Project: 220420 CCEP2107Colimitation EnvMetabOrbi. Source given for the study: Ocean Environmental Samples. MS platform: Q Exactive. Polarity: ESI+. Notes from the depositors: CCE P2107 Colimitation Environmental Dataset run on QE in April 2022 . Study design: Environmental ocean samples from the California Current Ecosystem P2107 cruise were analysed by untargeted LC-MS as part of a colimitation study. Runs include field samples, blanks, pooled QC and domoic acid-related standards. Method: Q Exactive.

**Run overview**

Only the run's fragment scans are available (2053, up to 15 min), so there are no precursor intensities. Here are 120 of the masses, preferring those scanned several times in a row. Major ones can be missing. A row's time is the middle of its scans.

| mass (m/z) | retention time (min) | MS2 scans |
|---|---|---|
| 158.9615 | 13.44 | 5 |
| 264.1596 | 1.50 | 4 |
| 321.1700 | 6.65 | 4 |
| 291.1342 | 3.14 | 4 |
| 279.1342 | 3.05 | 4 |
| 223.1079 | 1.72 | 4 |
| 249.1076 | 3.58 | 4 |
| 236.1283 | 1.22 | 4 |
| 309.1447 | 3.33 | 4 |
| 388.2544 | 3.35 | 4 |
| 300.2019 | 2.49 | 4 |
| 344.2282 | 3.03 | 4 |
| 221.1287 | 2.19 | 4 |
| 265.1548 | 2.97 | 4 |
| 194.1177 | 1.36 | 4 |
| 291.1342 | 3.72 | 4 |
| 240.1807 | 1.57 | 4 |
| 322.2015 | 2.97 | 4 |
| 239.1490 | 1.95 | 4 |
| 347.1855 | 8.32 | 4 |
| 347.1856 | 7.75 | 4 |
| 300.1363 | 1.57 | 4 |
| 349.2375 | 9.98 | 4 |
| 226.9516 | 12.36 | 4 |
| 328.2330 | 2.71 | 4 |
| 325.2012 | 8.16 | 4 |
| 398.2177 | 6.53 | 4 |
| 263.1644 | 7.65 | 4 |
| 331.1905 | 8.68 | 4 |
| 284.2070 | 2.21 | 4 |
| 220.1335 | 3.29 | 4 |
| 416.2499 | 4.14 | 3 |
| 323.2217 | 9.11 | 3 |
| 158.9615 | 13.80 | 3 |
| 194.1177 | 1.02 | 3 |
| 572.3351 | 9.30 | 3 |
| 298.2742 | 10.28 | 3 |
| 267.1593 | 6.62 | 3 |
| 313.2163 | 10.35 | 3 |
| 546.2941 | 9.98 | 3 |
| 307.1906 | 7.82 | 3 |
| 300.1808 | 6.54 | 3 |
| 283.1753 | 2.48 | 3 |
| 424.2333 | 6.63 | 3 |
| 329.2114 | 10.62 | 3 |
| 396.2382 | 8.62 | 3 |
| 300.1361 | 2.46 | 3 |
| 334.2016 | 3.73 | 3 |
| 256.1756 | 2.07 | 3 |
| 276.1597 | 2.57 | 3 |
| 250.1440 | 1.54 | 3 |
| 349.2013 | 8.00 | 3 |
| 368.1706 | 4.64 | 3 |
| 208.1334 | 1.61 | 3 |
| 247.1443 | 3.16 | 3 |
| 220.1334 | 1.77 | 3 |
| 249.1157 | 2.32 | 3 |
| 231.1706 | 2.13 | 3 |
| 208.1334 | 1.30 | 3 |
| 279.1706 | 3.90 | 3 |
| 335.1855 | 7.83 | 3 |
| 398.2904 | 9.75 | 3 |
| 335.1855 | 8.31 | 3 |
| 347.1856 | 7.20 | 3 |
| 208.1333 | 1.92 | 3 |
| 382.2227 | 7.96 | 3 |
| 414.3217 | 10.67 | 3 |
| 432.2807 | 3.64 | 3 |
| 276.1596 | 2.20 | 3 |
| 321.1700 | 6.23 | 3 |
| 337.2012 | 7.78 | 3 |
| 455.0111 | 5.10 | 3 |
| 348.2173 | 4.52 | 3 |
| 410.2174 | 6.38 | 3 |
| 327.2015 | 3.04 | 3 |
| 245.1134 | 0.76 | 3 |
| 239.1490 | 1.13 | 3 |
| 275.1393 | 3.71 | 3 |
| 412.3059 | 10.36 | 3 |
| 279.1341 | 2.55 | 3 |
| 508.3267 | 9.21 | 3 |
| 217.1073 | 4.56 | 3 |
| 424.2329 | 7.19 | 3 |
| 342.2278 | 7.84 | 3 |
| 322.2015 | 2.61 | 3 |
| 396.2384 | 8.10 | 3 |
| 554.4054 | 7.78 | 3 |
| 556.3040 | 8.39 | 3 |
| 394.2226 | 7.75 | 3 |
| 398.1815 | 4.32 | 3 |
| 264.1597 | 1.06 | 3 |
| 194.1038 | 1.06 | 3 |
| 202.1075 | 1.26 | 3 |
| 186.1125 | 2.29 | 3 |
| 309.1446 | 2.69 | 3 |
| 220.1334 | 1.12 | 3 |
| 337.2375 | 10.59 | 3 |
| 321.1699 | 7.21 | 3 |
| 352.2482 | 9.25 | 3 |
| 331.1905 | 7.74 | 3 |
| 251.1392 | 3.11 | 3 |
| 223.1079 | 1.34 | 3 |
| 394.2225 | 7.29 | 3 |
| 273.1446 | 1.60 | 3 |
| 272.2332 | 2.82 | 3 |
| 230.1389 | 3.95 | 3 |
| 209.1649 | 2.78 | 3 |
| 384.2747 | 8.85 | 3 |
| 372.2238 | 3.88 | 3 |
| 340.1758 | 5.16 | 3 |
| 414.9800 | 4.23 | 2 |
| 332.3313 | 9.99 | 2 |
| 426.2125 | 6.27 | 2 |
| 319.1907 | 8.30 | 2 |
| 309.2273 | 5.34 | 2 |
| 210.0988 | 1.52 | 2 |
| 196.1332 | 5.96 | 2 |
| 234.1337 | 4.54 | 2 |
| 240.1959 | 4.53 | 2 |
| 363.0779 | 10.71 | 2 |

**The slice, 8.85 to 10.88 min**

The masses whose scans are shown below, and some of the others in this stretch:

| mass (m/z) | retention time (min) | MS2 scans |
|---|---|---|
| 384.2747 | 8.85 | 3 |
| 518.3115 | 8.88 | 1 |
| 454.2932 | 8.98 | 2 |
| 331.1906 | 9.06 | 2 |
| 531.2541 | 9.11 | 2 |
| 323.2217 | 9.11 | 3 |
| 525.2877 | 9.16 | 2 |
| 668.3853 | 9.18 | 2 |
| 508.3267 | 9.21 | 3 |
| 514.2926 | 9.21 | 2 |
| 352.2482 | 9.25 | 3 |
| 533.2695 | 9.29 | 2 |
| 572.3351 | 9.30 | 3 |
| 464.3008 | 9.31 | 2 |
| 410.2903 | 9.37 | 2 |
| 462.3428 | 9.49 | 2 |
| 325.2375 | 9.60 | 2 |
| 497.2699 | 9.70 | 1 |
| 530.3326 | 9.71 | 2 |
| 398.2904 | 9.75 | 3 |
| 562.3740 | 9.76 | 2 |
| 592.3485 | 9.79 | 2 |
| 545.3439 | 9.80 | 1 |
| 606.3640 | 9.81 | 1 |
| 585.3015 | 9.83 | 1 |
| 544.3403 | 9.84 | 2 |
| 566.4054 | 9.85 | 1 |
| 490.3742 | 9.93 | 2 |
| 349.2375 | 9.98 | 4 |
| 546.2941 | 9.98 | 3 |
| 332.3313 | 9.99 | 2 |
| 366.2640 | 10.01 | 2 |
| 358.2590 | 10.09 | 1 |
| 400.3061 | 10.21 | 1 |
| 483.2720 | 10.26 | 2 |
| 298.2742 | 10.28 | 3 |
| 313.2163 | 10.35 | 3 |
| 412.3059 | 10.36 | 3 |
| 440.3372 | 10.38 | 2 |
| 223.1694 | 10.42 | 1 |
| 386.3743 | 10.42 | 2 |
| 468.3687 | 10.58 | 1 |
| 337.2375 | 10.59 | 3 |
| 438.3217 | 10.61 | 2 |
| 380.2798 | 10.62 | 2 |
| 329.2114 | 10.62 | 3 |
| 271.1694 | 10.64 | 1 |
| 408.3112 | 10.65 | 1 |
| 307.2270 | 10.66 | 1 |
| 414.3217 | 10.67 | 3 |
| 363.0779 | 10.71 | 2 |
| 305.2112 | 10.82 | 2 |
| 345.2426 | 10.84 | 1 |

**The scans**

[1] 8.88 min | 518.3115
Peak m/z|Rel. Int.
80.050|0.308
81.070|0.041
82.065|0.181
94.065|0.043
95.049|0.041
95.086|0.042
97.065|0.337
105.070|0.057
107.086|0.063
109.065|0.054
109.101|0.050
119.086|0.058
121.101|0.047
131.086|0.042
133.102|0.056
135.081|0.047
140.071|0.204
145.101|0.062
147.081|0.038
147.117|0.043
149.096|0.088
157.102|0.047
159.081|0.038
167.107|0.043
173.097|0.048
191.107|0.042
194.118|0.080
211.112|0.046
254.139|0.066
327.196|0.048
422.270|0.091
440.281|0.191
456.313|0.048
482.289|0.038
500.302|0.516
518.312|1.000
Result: The ion is C29H44NO7+. (p = 0.97).
Peak formulas, by exact mass:
- 518.312 C29H44NO7+ (precursor)
- 500.302 C29H42NO6+ loss of H2O
- 482.289 C29H40NO5+ loss of 2 H2O
- 440.281 C27H38NO4+ loss of C2H6O3
- 422.270 C27H36NO3+
- 327.196 C21H27O3+
- 254.139 C13H20NO4+
- 211.112 C15H15O+
- 194.118 C11H16NO2+
- 191.107 C12H15O2+
- 173.097 C12H13O+
- 167.107 C10H15O2+
- 159.081 C11H11O+
- 157.102 C12H13+
- 149.096 C10H13O+
- 147.117 C11H15+
- 147.081 C10H11O+
- 140.071 C7H10NO2+
- 135.081 C9H11O+
- 131.086 C10H11+
- 119.086 C9H11+
- 109.101 C8H13+
- 109.065 C7H9O+
- 107.086 C8H11+
- 105.070 C8H9+
- 97.065 C6H9O+
- 95.086 C7H11+
- 95.049 C6H7O+
- 94.065 C6H8N+
- 82.065 C5H8N+
- 81.070 C6H9+
- 80.050 C5H6N+

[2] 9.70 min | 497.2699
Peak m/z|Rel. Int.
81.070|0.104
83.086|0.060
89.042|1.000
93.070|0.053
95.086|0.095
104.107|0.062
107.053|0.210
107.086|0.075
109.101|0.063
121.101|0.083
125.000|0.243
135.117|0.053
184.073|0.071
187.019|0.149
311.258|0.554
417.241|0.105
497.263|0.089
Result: Candidate ion formulas, none certain: C28H42NaO4S+ 0.10. Small ions: 135.117 C10H15+, 109.101 C8H13+, 107.086 C8H11+, 104.107 C5H14NO+, 95.086 C7H11+, 93.070 C7H9+, 83.086 C6H11+, 81.070 C6H9+.

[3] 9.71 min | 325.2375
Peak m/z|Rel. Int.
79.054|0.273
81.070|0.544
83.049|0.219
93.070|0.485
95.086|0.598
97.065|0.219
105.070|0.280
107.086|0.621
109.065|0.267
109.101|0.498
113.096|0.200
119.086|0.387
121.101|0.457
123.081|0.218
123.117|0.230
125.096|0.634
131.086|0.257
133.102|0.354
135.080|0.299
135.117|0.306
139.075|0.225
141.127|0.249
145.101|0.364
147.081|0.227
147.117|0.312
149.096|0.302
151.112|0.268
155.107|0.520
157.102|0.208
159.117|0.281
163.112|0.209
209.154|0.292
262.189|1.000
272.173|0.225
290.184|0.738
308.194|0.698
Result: Likely formula C19H32O4 ([M+H]+, ion C19H33O4+). (p = 0.85).
Peak formulas, by exact mass:
- 209.154 C13H21O2+
- 163.112 C11H15O+
- 159.117 C12H15+
- 157.102 C12H13+
- 155.107 C9H15O2+
- 151.112 C10H15O+
- 149.096 C10H13O+
- 147.117 C11H15+
- 147.081 C10H11O+
- 141.127 C9H17O+
- 139.075 C8H11O2+
- 135.117 C10H15+
- 135.080 C9H11O+
- 131.086 C10H11+
- 125.096 C8H13O+
- 123.117 C9H15+
- 123.081 C8H11O+
- 119.086 C9H11+
- 113.096 C7H13O+
- 109.101 C8H13+
- 109.065 C7H9O+
- 107.086 C8H11+
- 105.070 C8H9+
- 97.065 C6H9O+
- 95.086 C7H11+
- 93.070 C7H9+
- 83.049 C5H7O+
- 81.070 C6H9+
- 79.054 C6H7+

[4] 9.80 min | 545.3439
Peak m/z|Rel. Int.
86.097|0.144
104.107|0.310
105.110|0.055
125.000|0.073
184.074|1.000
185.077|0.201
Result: Probably LPC 20:4, C28H50NO7P, as [M+H]+. The selected precursor is its M+1 isotope peak. (p = 0.75)

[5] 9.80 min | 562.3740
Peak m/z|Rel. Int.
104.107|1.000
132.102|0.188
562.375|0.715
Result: Ion formula probably C32H52NO7+. (p = 0.85). Class: Glycerolipids.
Peak formulas, by exact mass:
- 562.375 C32H52NO7+ (precursor)
- 132.102 C6H14NO2+
- 104.107 C5H14NO+

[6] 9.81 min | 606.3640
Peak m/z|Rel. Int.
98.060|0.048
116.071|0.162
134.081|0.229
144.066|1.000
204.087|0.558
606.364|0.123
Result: Candidate ion formulas, none certain: C33H52NO9+ 0.86. Small ions: 144.066 C6H10NO3+, 134.081 C5H12NO3+, 116.071 C5H10NO2+.

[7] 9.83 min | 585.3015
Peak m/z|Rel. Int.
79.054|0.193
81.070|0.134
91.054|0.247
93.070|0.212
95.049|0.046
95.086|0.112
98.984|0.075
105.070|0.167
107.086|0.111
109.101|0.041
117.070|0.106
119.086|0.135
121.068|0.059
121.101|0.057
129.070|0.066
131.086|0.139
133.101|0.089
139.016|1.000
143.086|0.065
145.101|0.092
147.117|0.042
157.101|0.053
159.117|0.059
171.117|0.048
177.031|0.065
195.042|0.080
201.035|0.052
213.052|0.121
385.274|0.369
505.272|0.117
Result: Small ions: 159.117 C12H15+, 157.101 C12H13+, 143.086 C11H11+, 131.086 C10H11+, 129.070 C10H9+, 119.086 C9H11+, 117.070 C9H9+, 107.086 C8H11+, 105.070 C8H9+, 95.086 C7H11+, 93.070 C7H9+, 91.054 C7H7+, 81.070 C6H9+, 79.054 C6H7+. Commonly read as 91.054 (benzyl or tropylium), though other structures fit.

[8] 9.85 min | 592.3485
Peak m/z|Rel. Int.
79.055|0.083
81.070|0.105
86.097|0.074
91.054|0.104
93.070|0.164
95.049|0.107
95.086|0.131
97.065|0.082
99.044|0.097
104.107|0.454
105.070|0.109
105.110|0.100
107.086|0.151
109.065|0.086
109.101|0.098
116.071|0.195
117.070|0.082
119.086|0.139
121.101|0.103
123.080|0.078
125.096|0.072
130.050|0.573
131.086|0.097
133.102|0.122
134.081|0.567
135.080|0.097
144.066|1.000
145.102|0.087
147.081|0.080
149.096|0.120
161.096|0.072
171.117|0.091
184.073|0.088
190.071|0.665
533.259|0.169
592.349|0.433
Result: Ion formula probably C32H50NO9+. (p = 0.75).
Peak formulas, by exact mass:
- 592.349 C32H50NO9+ (precursor)
- 190.071 C7H12NO5+
- 171.117 C13H15+
- 161.096 C11H13O+
- 149.096 C10H13O+
- 147.081 C10H11O+
- 144.066 C6H10NO3+
- 135.080 C9H11O+
- 134.081 C5H12NO3+
- 131.086 C10H11+
- 130.050 C5H8NO3+
- 125.096 C8H13O+
- 123.080 C8H11O+
- 119.086 C9H11+
- 117.070 C9H9+
- 116.071 C5H10NO2+
- 109.101 C8H13+
- 109.065 C7H9O+
- 107.086 C8H11+
- 105.070 C8H9+
- 104.107 C5H14NO+
- 99.044 C5H7O2+
- 97.065 C6H9O+
- 95.086 C7H11+
- 95.049 C6H7O+
- 93.070 C7H9+
- 91.054 C7H7+
- 86.097 C5H12N+
- 81.070 C6H9+
- 79.055 C6H7+

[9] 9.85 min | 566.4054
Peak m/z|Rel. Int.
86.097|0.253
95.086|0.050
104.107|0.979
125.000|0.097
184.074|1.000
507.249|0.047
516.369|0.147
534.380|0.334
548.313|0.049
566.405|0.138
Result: Neutral losses: CH4O to 534.380. Small ions: 104.107 C5H14NO+, 86.097 C5H12N+. Commonly read as 104.107 (choline), though other structures fit.

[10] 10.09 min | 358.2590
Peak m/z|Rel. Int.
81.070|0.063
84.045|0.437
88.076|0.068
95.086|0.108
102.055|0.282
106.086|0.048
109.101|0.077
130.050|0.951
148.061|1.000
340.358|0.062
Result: C19H35NO5, [M+H]+, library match (level 2). SMILES CCCCCCCCCCCCCC(=O)NC(CCC(=O)O)C(=O)O Branching and double-bond position are not determined by this spectrum.
Peak formulas, by exact mass:
- 148.061 C5H10NO4+
- 130.050 C5H8NO3+
- 109.101 C8H13+
- 102.055 C4H8NO2+
- 95.086 C7H11+
- 84.045 C4H6NO+
- 81.070 C6H9+

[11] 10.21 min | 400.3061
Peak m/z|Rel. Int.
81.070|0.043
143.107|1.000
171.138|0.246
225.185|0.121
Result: The ion is C22H42NO5+. (p = 0.90).
Peak formulas, by exact mass:
- 225.185 C14H25O2+
- 171.138 C10H19O2+
- 143.107 C8H15O2+
- 81.070 C6H9+

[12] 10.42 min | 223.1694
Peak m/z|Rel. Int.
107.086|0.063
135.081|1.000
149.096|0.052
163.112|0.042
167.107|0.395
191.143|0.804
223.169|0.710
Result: Likely formula C14H22O2 ([M+H]+, ion C14H23O2+). (p = 0.85).
Peak formulas, by exact mass:
- 223.169 C14H23O2+ (precursor)
- 191.143 C13H19O+ loss of CH4O
- 167.107 C10H15O2+ loss of C4H8
- 163.112 C11H15O+ loss of C3H8O
- 149.096 C10H13O+ loss of C4H10O
- 135.081 C9H11O+ loss of C5H12O
- 107.086 C8H11+

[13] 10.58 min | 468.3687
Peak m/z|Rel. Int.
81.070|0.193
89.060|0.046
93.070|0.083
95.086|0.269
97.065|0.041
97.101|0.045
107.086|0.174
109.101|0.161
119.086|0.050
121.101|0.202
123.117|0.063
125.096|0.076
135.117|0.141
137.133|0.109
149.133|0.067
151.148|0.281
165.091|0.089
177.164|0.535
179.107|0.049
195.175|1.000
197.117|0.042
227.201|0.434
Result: The ion is C27H50NO5+. (p = 0.91).
Peak formulas, by exact mass:
- 227.201 C14H27O2+
- 197.117 C11H17O3+
- 195.175 C13H23O+
- 179.107 C11H15O2+
- 177.164 C13H21+
- 165.091 C10H13O2+
- 151.148 C11H19+
- 149.133 C11H17+
- 137.133 C10H17+
- 135.117 C10H15+
- 125.096 C8H13O+
- 123.117 C9H15+
- 119.086 C9H11+
- 109.101 C8H13+
- 107.086 C8H11+
- 97.101 C7H13+
- 97.065 C6H9O+
- 95.086 C7H11+
- 93.070 C7H9+
- 81.070 C6H9+

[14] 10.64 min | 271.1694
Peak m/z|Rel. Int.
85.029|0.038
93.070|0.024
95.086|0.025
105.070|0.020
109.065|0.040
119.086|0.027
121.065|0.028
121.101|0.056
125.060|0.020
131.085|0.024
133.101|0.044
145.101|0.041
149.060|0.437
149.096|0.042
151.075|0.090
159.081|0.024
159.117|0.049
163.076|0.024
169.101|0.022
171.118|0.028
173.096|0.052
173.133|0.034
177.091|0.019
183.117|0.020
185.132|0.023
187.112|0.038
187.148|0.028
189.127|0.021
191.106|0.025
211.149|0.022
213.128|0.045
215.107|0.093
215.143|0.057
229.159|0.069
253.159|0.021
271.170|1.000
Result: The ion is C18H23O2+. (p = 0.99).
Peak formulas, by exact mass:
- 271.170 C18H23O2+ (precursor)
- 253.159 C18H21O+ loss of H2O
- 229.159 C16H21O+ loss of C2H2O
- 215.143 C15H19O+ loss of C3H4O
- 215.107 C14H15O2+ loss of C4H8
- 213.128 C15H17O+ loss of C3H6O
- 211.149 C16H19+ loss of C2H4O2
- 191.106 C12H15O2+ loss of C6H8
- 189.127 C13H17O+ loss of C5H6O
- 187.148 C14H19+ loss of C4H4O2
- 187.112 C13H15O+ loss of C5H8O
- 185.132 C14H17+ loss of C4H6O2
- 183.117 C14H15+ loss of C4H8O2
- 177.091 C11H13O2+ loss of C7H10
- 173.133 C13H17+ loss of C5H6O2
- 173.096 C12H13O+ loss of C6H10O
- 171.118 C13H15+
- 169.101 C13H13+
- 163.076 C10H11O2+
- 159.117 C12H15+
- 159.081 C11H11O+
- 151.075 C9H11O2+
- 149.096 C10H13O+
- 149.060 C9H9O2+
- 131.085 C10H11+
- 125.060 C7H9O2+
- 121.065 C8H9O+
- 119.086 C9H11+
- 109.065 C7H9O+
- 105.070 C8H9+
- 95.086 C7H11+
- 93.070 C7H9+
- 85.029 C4H5O2+

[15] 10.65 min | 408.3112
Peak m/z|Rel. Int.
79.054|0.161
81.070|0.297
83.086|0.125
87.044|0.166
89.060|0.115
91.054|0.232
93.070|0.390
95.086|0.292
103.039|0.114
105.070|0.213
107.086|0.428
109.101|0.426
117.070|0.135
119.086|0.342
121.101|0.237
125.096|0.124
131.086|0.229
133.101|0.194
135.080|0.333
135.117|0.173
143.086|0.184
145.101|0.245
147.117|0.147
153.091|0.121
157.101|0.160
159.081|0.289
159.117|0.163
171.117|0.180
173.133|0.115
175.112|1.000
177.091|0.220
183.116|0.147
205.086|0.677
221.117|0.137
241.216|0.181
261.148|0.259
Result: The ion is C24H42NO4+. (p = 1.00).
Peak formulas, by exact mass:
- 241.216 C15H29O2+
- 221.117 C13H17O3+
- 205.086 C12H13O3+
- 183.116 C14H15+
- 177.091 C11H13O2+
- 175.112 C12H15O+
- 173.133 C13H17+
- 171.117 C13H15+
- 159.117 C12H15+
- 159.081 C11H11O+
- 157.101 C12H13+
- 153.091 C9H13O2+
- 147.117 C11H15+
- 143.086 C11H11+
- 135.117 C10H15+
- 135.080 C9H11O+
- 131.086 C10H11+
- 125.096 C8H13O+
- 119.086 C9H11+
- 117.070 C9H9+
- 109.101 C8H13+
- 107.086 C8H11+
- 105.070 C8H9+
- 103.039 C4H7O3+
- 95.086 C7H11+
- 93.070 C7H9+
- 91.054 C7H7+
- 87.044 C4H7O2+
- 83.086 C6H11+
- 81.070 C6H9+
- 79.054 C6H7+

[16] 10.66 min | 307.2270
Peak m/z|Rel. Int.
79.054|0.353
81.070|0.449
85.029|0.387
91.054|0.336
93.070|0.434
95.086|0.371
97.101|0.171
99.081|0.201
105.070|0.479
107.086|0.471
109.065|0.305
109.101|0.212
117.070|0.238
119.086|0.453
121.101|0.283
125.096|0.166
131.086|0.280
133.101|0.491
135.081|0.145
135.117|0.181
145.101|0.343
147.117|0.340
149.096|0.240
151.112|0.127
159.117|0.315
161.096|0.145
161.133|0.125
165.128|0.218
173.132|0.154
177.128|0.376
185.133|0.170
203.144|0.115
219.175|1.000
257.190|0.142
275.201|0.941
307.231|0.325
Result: The ion is C19H31O3+. (p = 1.00).
Peak formulas, by exact mass:
- 275.201 C18H27O2+ loss of CH4O
- 257.190 C18H25O+
- 219.175 C15H23O+ loss of C4H8O2
- 203.144 C14H19O+
- 177.128 C12H17O+
- 173.132 C13H17+
- 165.128 C11H17O+
- 161.133 C12H17+
- 161.096 C11H13O+
- 159.117 C12H15+
- 151.112 C10H15O+
- 149.096 C10H13O+
- 147.117 C11H15+
- 135.117 C10H15+
- 135.081 C9H11O+
- 131.086 C10H11+
- 125.096 C8H13O+
- 119.086 C9H11+
- 117.070 C9H9+
- 109.101 C8H13+
- 109.065 C7H9O+
- 107.086 C8H11+
- 105.070 C8H9+
- 99.081 C6H11O+
- 97.101 C7H13+
- 95.086 C7H11+
- 93.070 C7H9+
- 91.054 C7H7+
- 85.029 C4H5O2+
- 81.070 C6H9+
- 79.054 C6H7+

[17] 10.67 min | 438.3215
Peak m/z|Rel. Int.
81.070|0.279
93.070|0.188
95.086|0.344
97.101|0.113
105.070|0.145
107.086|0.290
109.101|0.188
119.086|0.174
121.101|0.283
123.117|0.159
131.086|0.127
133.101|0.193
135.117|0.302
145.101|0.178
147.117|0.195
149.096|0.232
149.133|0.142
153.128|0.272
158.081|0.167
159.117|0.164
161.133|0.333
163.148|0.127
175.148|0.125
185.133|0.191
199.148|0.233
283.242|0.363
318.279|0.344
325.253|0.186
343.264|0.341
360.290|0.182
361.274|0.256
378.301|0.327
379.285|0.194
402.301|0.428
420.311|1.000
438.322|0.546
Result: The ion is C25H44NO5+. (p = 0.99).
Peak formulas, by exact mass:
- 438.322 C25H44NO5+ (precursor)
- 420.311 C25H42NO4+ loss of H2O
- 402.301 C25H40NO3+ loss of 2 H2O
- 379.285 C23H39O4+ loss of C2H5NO
- 378.301 C23H40NO3+ loss of C2H4O2
- 361.274 C23H37O3+ loss of C2H7NO2
- 360.290 C23H38NO2+ loss of C2H6O3
- 343.264 C23H35O2+
- 325.253 C23H33O+
- 318.279 C21H36NO+
- 199.148 C15H19+
- 185.133 C14H17+
- 175.148 C13H19+
- 163.148 C12H19+
- 161.133 C12H17+
- 159.117 C12H15+
- 158.081 C7H12NO3+
- 153.128 C10H17O+
- 149.133 C11H17+
- 149.096 C10H13O+
- 147.117 C11H15+
- 135.117 C10H15+
- 131.086 C10H11+
- 123.117 C9H15+
- 119.086 C9H11+
- 109.101 C8H13+
- 107.086 C8H11+
- 105.070 C8H9+
- 97.101 C7H13+
- 95.086 C7H11+
- 93.070 C7H9+
- 81.070 C6H9+

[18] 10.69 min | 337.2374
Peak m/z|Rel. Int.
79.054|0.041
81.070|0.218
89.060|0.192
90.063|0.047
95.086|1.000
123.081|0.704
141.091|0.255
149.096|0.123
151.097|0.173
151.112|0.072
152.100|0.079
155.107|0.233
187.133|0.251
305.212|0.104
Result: Likely formula C20H32O4 ([M+H]+, ion C20H33O4+). (p = 0.93).
Peak formulas, by exact mass:
- 305.212 C19H29O3+ loss of CH4O
- 187.133 C10H19O3+
- 155.107 C9H15O2+
- 151.112 C10H15O+
- 151.097 C6H15O4+
- 149.096 C10H13O+
- 141.091 C8H13O2+
- 123.081 C8H11O+
- 95.086 C7H11+
- 81.070 C6H9+
- 79.054 C6H7+

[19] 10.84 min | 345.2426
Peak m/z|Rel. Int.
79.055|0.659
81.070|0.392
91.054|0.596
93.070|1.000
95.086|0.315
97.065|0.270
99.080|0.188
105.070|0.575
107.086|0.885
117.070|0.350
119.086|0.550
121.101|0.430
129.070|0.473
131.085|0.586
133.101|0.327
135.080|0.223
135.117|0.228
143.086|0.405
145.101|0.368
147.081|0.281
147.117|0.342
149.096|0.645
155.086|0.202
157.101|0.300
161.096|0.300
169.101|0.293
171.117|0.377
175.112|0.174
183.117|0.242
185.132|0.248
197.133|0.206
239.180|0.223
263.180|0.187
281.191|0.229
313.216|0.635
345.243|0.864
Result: Level 3: related to the [M+H]+ ion of 4-Androsten-11beta-ol-3,17-dione, CC12CC(O)C3C(CCC4=CC(=O)CCC43C)C1CCC2=O, with +C3H6 (+42.0470 Da). (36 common, 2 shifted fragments) Ion C22H33O3+, neutral C22H32O3. Treat the relationship as a lead only.
Peak formulas, by exact mass:
- 345.243 C22H33O3+ (precursor)
- 239.180 C18H23+
- 197.133 C15H17+
- 185.132 C14H17+
- 183.117 C14H15+
- 175.112 C12H15O+
- 171.117 C13H15+
- 169.101 C13H13+
- 161.096 C11H13O+
- 157.101 C12H13+
- 155.086 C12H11+
- 149.096 C10H13O+
- 147.117 C11H15+
- 147.081 C10H11O+
- 143.086 C11H11+
- 135.117 C10H15+
- 135.080 C9H11O+
- 131.085 C10H11+
- 129.070 C10H9+
- 119.086 C9H11+
- 117.070 C9H9+
- 107.086 C8H11+
- 105.070 C8H9+
- 97.065 C6H9O+
- 95.086 C7H11+
- 93.070 C7H9+
- 91.054 C7H7+
- 81.070 C6H9+
- 79.055 C6H7+

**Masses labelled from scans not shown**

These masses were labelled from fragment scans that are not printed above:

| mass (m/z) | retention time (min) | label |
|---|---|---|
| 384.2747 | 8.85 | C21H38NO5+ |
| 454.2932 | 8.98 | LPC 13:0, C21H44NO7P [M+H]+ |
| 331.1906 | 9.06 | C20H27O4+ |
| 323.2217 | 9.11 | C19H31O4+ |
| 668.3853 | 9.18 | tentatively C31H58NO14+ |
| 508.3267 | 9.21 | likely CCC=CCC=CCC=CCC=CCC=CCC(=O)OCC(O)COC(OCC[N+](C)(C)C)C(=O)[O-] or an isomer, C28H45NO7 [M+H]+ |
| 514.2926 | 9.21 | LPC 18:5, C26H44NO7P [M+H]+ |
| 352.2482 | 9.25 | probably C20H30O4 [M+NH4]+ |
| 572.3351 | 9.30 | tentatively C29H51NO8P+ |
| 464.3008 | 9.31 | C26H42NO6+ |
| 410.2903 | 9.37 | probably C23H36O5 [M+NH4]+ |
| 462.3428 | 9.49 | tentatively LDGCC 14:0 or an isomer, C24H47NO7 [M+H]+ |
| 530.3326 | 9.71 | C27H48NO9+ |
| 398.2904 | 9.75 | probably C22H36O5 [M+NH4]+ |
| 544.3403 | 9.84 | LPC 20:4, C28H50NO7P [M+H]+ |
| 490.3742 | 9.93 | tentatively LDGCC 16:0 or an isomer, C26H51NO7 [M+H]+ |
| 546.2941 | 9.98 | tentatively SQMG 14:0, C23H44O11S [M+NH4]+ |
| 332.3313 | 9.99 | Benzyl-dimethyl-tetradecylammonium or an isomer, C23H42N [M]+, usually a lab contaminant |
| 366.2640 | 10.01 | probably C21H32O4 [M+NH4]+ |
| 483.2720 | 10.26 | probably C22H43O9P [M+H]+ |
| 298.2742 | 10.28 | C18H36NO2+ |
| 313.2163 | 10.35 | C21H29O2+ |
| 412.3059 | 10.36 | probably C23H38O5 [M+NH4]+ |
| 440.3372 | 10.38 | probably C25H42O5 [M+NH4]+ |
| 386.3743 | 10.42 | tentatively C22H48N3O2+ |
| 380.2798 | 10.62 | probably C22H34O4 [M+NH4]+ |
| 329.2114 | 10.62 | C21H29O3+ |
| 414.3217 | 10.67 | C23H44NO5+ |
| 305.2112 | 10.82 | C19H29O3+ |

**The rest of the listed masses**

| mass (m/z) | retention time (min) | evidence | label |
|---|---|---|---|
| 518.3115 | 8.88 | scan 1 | C29H44NO7+ |
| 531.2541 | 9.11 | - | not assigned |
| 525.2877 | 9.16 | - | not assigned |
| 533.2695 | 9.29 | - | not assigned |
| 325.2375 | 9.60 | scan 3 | probably C19H32O4 [M+H]+ |
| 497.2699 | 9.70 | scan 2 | not assigned |
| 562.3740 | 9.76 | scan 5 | tentatively C32H52NO7+ |
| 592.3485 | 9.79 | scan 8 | tentatively C32H50NO9+ |
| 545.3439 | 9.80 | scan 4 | perhaps an isotope peak of C28H51NO7P+ |
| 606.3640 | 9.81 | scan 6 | not assigned |
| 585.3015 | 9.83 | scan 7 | not assigned |
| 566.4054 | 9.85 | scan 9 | not assigned |
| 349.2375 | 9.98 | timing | probably [M+H]+ of the molecule that gives 366.2640 (C21H32O4) |
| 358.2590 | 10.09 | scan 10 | putatively CCCCCCCCCCCCCC(=O)NC(CCC(=O)O)C(=O)O or an isomer, C19H35NO5 [M+H]+ |
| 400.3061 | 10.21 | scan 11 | C22H42NO5+ |
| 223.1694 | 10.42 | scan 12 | probably C14H22O2 [M+H]+ |
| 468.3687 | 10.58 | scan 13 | C27H50NO5+ |
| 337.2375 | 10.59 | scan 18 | probably C20H32O4 [M+H]+ |
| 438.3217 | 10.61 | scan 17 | C25H44NO5+ |
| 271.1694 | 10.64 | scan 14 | C18H23O2+ |
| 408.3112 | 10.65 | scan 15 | C24H42NO4+ |
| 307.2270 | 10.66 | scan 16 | C19H31O3+ |
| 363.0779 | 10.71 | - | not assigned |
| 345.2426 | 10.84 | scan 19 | probably C22H32O3 [M+H]+ |

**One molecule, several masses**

- At 10.01 min, 2 masses probably come from one molecule, C21H32O4: 366.2640 [M+NH4]+ and 349.2375 [M+H]+.